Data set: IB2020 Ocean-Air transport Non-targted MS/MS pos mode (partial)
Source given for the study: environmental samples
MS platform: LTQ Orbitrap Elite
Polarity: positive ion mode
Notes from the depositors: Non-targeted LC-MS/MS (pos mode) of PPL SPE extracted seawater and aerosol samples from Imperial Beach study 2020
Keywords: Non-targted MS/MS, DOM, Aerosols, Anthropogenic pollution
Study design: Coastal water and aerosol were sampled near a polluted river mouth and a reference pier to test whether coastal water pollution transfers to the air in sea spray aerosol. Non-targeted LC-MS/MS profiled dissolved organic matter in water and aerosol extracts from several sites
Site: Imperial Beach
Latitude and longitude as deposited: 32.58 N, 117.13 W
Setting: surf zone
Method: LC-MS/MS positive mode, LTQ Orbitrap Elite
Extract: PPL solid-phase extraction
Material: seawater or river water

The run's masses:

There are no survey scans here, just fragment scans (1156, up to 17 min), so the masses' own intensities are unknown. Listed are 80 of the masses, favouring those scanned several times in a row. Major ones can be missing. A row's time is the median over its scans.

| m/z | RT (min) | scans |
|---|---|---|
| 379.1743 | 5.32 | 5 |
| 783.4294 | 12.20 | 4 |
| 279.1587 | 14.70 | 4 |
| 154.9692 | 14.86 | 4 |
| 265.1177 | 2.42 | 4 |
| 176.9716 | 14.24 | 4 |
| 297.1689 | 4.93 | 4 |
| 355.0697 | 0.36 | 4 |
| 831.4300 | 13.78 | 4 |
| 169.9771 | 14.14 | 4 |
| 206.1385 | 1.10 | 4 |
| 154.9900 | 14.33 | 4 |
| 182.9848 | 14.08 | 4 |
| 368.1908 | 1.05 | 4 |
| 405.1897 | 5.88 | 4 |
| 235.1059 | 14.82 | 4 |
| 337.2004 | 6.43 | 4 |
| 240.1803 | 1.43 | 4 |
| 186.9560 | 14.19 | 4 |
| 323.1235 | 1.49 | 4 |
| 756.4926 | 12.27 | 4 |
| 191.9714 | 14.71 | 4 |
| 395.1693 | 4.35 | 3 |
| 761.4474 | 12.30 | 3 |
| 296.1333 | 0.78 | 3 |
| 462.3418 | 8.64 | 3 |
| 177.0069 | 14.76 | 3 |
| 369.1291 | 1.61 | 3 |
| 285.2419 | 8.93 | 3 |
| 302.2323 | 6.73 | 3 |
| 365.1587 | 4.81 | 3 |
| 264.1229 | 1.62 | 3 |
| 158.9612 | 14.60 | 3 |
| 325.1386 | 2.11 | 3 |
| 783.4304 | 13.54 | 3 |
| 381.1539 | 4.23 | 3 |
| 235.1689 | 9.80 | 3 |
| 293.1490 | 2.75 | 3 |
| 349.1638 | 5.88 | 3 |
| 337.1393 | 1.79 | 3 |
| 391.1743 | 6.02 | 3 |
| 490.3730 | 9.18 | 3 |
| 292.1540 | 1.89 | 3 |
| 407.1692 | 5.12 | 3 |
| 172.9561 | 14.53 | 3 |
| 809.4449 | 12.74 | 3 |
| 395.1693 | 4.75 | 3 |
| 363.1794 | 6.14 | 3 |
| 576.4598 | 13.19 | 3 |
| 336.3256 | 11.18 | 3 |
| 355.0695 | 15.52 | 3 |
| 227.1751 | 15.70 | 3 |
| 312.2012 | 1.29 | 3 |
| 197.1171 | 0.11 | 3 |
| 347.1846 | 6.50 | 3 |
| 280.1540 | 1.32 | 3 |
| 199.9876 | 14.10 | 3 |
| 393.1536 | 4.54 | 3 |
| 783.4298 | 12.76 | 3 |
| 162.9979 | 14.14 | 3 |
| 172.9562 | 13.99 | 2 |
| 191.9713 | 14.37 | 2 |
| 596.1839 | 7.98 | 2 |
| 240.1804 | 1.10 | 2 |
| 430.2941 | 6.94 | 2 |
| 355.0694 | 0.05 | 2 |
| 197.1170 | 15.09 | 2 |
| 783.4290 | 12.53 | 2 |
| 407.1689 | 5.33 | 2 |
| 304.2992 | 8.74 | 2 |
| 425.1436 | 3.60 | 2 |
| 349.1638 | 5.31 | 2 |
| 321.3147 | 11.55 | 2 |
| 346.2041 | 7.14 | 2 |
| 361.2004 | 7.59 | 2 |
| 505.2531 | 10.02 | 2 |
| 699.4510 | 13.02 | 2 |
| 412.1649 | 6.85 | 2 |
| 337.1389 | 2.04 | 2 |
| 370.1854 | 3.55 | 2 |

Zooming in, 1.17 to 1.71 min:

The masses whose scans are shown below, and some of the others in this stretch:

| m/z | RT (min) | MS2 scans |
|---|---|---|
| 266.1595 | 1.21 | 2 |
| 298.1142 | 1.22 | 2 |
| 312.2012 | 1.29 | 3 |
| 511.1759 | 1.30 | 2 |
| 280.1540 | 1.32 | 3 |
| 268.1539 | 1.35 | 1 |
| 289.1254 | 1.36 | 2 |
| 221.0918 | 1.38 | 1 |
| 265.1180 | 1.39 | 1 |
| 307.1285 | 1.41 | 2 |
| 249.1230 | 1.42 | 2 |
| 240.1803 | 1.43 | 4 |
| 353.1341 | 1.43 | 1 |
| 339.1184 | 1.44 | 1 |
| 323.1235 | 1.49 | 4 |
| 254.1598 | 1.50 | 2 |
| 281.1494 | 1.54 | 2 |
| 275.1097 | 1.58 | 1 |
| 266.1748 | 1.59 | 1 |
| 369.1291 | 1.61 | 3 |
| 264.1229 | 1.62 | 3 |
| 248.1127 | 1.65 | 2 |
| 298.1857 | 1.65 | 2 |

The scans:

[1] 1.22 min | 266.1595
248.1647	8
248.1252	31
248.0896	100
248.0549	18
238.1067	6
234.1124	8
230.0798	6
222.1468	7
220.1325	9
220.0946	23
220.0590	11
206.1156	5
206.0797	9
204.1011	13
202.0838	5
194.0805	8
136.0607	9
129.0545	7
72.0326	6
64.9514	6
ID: Tentative composition C11H24NO6+. Another ion of the same compound would help confirm this.

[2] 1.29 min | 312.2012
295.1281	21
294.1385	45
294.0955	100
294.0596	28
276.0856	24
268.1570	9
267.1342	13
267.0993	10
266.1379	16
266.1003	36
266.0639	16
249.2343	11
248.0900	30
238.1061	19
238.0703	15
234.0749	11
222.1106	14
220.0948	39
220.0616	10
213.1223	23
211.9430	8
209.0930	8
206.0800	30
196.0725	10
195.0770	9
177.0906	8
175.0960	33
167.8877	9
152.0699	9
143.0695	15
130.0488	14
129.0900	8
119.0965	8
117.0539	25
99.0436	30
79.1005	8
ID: Tentative composition C13H30NO7+. The call may need more than this one scan.

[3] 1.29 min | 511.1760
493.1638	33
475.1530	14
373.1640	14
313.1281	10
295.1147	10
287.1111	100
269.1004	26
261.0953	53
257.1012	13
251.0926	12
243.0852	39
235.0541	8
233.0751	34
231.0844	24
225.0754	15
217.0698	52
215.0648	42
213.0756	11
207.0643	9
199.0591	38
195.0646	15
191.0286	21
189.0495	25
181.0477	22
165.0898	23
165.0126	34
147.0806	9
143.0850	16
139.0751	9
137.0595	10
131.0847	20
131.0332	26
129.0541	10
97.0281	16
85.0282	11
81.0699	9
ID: Mass differences fit H2O to 493.1638, 2 H2O to 475.1530. Low-mass fragments fit 143.0850 C11H11+, 131.0847 C10H11+, 131.0332 C5H7O4+, 129.0541 C6H9O3+, 97.0281 C5H5O2+, 85.0282 C4H5O2+, 81.0699 C6H9+.

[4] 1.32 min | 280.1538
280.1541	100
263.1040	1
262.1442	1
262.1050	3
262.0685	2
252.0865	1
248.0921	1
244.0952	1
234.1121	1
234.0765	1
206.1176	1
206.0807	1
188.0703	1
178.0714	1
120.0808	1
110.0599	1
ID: Tentative composition C15H22NO4+. This scan alone may not settle the call.

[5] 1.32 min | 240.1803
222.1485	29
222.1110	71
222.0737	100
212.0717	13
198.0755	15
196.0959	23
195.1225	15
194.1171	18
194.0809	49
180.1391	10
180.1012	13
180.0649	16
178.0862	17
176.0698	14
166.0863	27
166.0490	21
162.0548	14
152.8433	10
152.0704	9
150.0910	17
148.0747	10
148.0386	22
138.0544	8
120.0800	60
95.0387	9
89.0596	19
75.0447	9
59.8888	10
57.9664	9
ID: Composition C10H26NO5+; not identified further. This scan alone may not settle the call.

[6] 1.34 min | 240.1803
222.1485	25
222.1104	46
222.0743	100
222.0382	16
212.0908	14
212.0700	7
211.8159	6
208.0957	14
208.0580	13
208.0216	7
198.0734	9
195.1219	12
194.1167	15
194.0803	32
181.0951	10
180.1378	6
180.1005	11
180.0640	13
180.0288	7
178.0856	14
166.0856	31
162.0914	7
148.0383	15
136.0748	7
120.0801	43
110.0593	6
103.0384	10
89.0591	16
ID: Composition C10H26NO5+; not identified further. This scan alone may not settle the call.

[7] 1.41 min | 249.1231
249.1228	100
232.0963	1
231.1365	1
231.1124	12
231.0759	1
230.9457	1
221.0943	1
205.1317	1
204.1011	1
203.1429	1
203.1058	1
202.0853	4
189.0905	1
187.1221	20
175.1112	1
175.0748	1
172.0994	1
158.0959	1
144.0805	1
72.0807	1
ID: Likely formula C13H16N2O3 ([M+H]+, ion C13H17N2O3+). Estimated probability 0.71.
Peak assignments: 249.1228 precursor; 231.1124 C13H15N2O2+ loss of H2O; 204.1011 C12H14NO2+ loss of CH3NO; 202.0853 C12H12NO2+ loss of CH5NO; 189.0905 C12H13O2+ loss of CH4N2O; 187.1221 C12H15N2+ loss of CH2O3; 175.1112 C12H15O+ loss of CH2N2O2; 158.0959 C11H12N+ loss of C2H5NO3; 144.0805 C10H10N+; 72.0807 C4H10N+

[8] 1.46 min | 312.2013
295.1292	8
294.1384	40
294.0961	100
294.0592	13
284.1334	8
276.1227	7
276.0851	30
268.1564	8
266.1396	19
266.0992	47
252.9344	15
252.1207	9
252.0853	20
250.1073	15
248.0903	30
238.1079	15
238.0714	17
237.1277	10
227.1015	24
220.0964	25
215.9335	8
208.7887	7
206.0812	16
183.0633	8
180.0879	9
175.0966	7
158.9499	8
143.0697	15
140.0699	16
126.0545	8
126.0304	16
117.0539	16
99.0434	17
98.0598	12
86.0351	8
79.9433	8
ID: Tentative composition C13H30NO7+. The call may need more than this one scan.

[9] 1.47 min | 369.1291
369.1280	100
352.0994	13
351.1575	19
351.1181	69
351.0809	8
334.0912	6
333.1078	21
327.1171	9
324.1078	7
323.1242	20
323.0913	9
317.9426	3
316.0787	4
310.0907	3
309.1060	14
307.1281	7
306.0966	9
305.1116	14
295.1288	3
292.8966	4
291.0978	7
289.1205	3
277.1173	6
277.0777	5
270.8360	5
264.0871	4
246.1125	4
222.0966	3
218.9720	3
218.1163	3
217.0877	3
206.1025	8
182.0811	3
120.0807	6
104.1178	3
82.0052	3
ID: Tentative composition C16H21N2O8+. This scan alone may not settle the call.

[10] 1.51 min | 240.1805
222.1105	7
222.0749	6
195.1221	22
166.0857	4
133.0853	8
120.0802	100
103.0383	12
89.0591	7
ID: Composition C10H26NO5+; not identified further. Estimated probability 0.97. Class: Organooxygen compounds. This scan alone may not settle the call.
Peak assignments: 195.1221 C8H19O5+ loss of C2H7N; 103.0383 C4H7O3+; 89.0591 C4H9O2+

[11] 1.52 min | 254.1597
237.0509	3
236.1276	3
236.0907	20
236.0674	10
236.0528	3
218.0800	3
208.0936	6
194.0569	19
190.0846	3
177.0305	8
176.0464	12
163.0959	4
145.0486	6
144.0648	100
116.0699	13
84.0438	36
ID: Tentative composition C10H24NO6+. This scan alone may not settle the call.

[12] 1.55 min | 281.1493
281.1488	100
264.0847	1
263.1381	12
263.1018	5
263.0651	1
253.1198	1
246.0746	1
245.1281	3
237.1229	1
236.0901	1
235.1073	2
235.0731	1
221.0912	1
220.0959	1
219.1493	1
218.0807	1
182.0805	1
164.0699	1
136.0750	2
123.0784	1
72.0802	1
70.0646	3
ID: Composition C14H21N2O4+; not identified further. This scan alone may not settle the call. Estimated probability 0.93.
Peak assignments: 281.1488 precursor; 263.1381 C14H19N2O3+ loss of H2O; 245.1281 C14H17N2O2+ loss of 2 H2O; 237.1229 C12H17N2O3+ loss of C2H4O; 236.0901 C12H14NO4+ loss of C2H7N; 235.1073 C12H15N2O3+ loss of C2H6O; 221.0912 C11H13N2O3+ loss of C3H8O; 220.0959 C12H14NO3+ loss of C2H7NO; 218.0807 C12H12NO3+; 182.0805 C9H12NO3+ loss of C5H9NO; 164.0699 C9H10NO2+; 136.0750 C8H10NO+; 72.0802 C4H10N+; 70.0646 C4H8N+

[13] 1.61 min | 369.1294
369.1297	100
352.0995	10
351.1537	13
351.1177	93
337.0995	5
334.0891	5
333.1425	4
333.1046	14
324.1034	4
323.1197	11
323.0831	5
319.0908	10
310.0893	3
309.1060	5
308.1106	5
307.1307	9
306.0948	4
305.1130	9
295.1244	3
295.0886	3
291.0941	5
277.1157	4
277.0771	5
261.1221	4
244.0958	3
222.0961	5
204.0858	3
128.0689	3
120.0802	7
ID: Mass differences fit H2O to 351.1177. Low-mass fragments fit 120.0802 C8H10N+. Formula candidates: C16H21N2O8+ 0.47.

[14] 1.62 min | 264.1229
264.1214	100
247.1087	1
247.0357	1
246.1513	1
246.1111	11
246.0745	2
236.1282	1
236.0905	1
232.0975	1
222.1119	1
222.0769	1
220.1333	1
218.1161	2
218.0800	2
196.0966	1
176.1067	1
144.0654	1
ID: Likely formula C14H17NO4 ([M+H]+, ion C14H18NO4+). Estimated probability 0.71.
Peak assignments: 264.1214 precursor; 246.1111 C14H16NO3+ loss of H2O; 236.0905 C12H14NO4+ loss of C2H4; 222.1119 C12H16NO3+ loss of C2H2O; 218.1161 C13H16NO2+ loss of CH2O2; 218.0800 C12H12NO3+ loss of C2H6O; 196.0966 C10H14NO3+ loss of C4H4O; 176.1067 C11H14NO+ loss of C3H4O3; 144.0654 C6H10NO3+

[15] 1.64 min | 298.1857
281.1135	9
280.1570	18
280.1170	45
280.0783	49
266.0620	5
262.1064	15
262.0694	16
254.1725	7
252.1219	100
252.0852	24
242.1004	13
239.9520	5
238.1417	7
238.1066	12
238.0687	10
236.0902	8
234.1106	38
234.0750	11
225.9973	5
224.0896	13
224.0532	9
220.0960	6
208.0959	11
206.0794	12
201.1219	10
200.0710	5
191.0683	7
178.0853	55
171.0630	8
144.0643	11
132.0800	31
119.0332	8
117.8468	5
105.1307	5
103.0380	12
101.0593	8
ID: Tentative composition C12H28NO7+. The call may need more than this one scan.

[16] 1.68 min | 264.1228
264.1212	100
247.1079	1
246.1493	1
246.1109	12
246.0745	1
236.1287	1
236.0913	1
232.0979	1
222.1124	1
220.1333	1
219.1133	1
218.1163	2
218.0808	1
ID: Tentative composition C14H18NO4+. Another ion of the same compound would help confirm this. Estimated probability 0.76.
Peak assignments: 264.1212 precursor; 246.1109 C14H16NO3+ loss of H2O; 236.0913 C12H14NO4+ loss of C2H4; 218.1163 C13H16NO2+ loss of CH2O2; 218.0808 C12H12NO3+ loss of C2H6O

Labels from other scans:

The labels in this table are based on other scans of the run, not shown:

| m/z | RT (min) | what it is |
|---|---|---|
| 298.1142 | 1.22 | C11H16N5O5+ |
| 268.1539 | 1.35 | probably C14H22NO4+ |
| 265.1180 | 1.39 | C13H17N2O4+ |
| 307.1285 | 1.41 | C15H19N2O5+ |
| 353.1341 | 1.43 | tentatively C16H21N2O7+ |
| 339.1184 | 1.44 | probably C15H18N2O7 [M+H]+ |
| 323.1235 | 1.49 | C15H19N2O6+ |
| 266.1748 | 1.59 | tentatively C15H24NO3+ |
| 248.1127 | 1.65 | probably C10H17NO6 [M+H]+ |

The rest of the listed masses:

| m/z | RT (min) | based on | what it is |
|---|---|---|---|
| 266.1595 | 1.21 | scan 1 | tentatively C11H24NO6+ |
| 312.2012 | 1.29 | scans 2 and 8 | tentatively C13H30NO7+ |
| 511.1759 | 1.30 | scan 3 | unlabelled |
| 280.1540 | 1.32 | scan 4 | tentatively C15H22NO4+ |
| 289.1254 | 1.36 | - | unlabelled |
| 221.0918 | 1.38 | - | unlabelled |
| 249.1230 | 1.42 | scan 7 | probably C13H16N2O3 [M+H]+ |
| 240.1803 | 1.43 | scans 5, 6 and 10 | probably C10H26NO5+ |
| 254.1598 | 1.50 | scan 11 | tentatively C10H24NO6+ |
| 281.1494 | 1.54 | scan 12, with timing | probably [M+NH4]+ of the molecule that gives 264.1229 (C14H17NO4) |
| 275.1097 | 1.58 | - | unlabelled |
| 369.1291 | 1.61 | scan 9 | tentatively C16H21N2O8+ |
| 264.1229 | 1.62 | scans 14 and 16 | probably C14H17NO4 [M+H]+ |
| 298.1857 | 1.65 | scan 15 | tentatively C12H28NO7+ |

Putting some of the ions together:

- At 1.62 min, 2 masses probably come from one molecule, C14H17NO4: 264.1229 [M+H]+ and 281.1494 [M+NH4]+.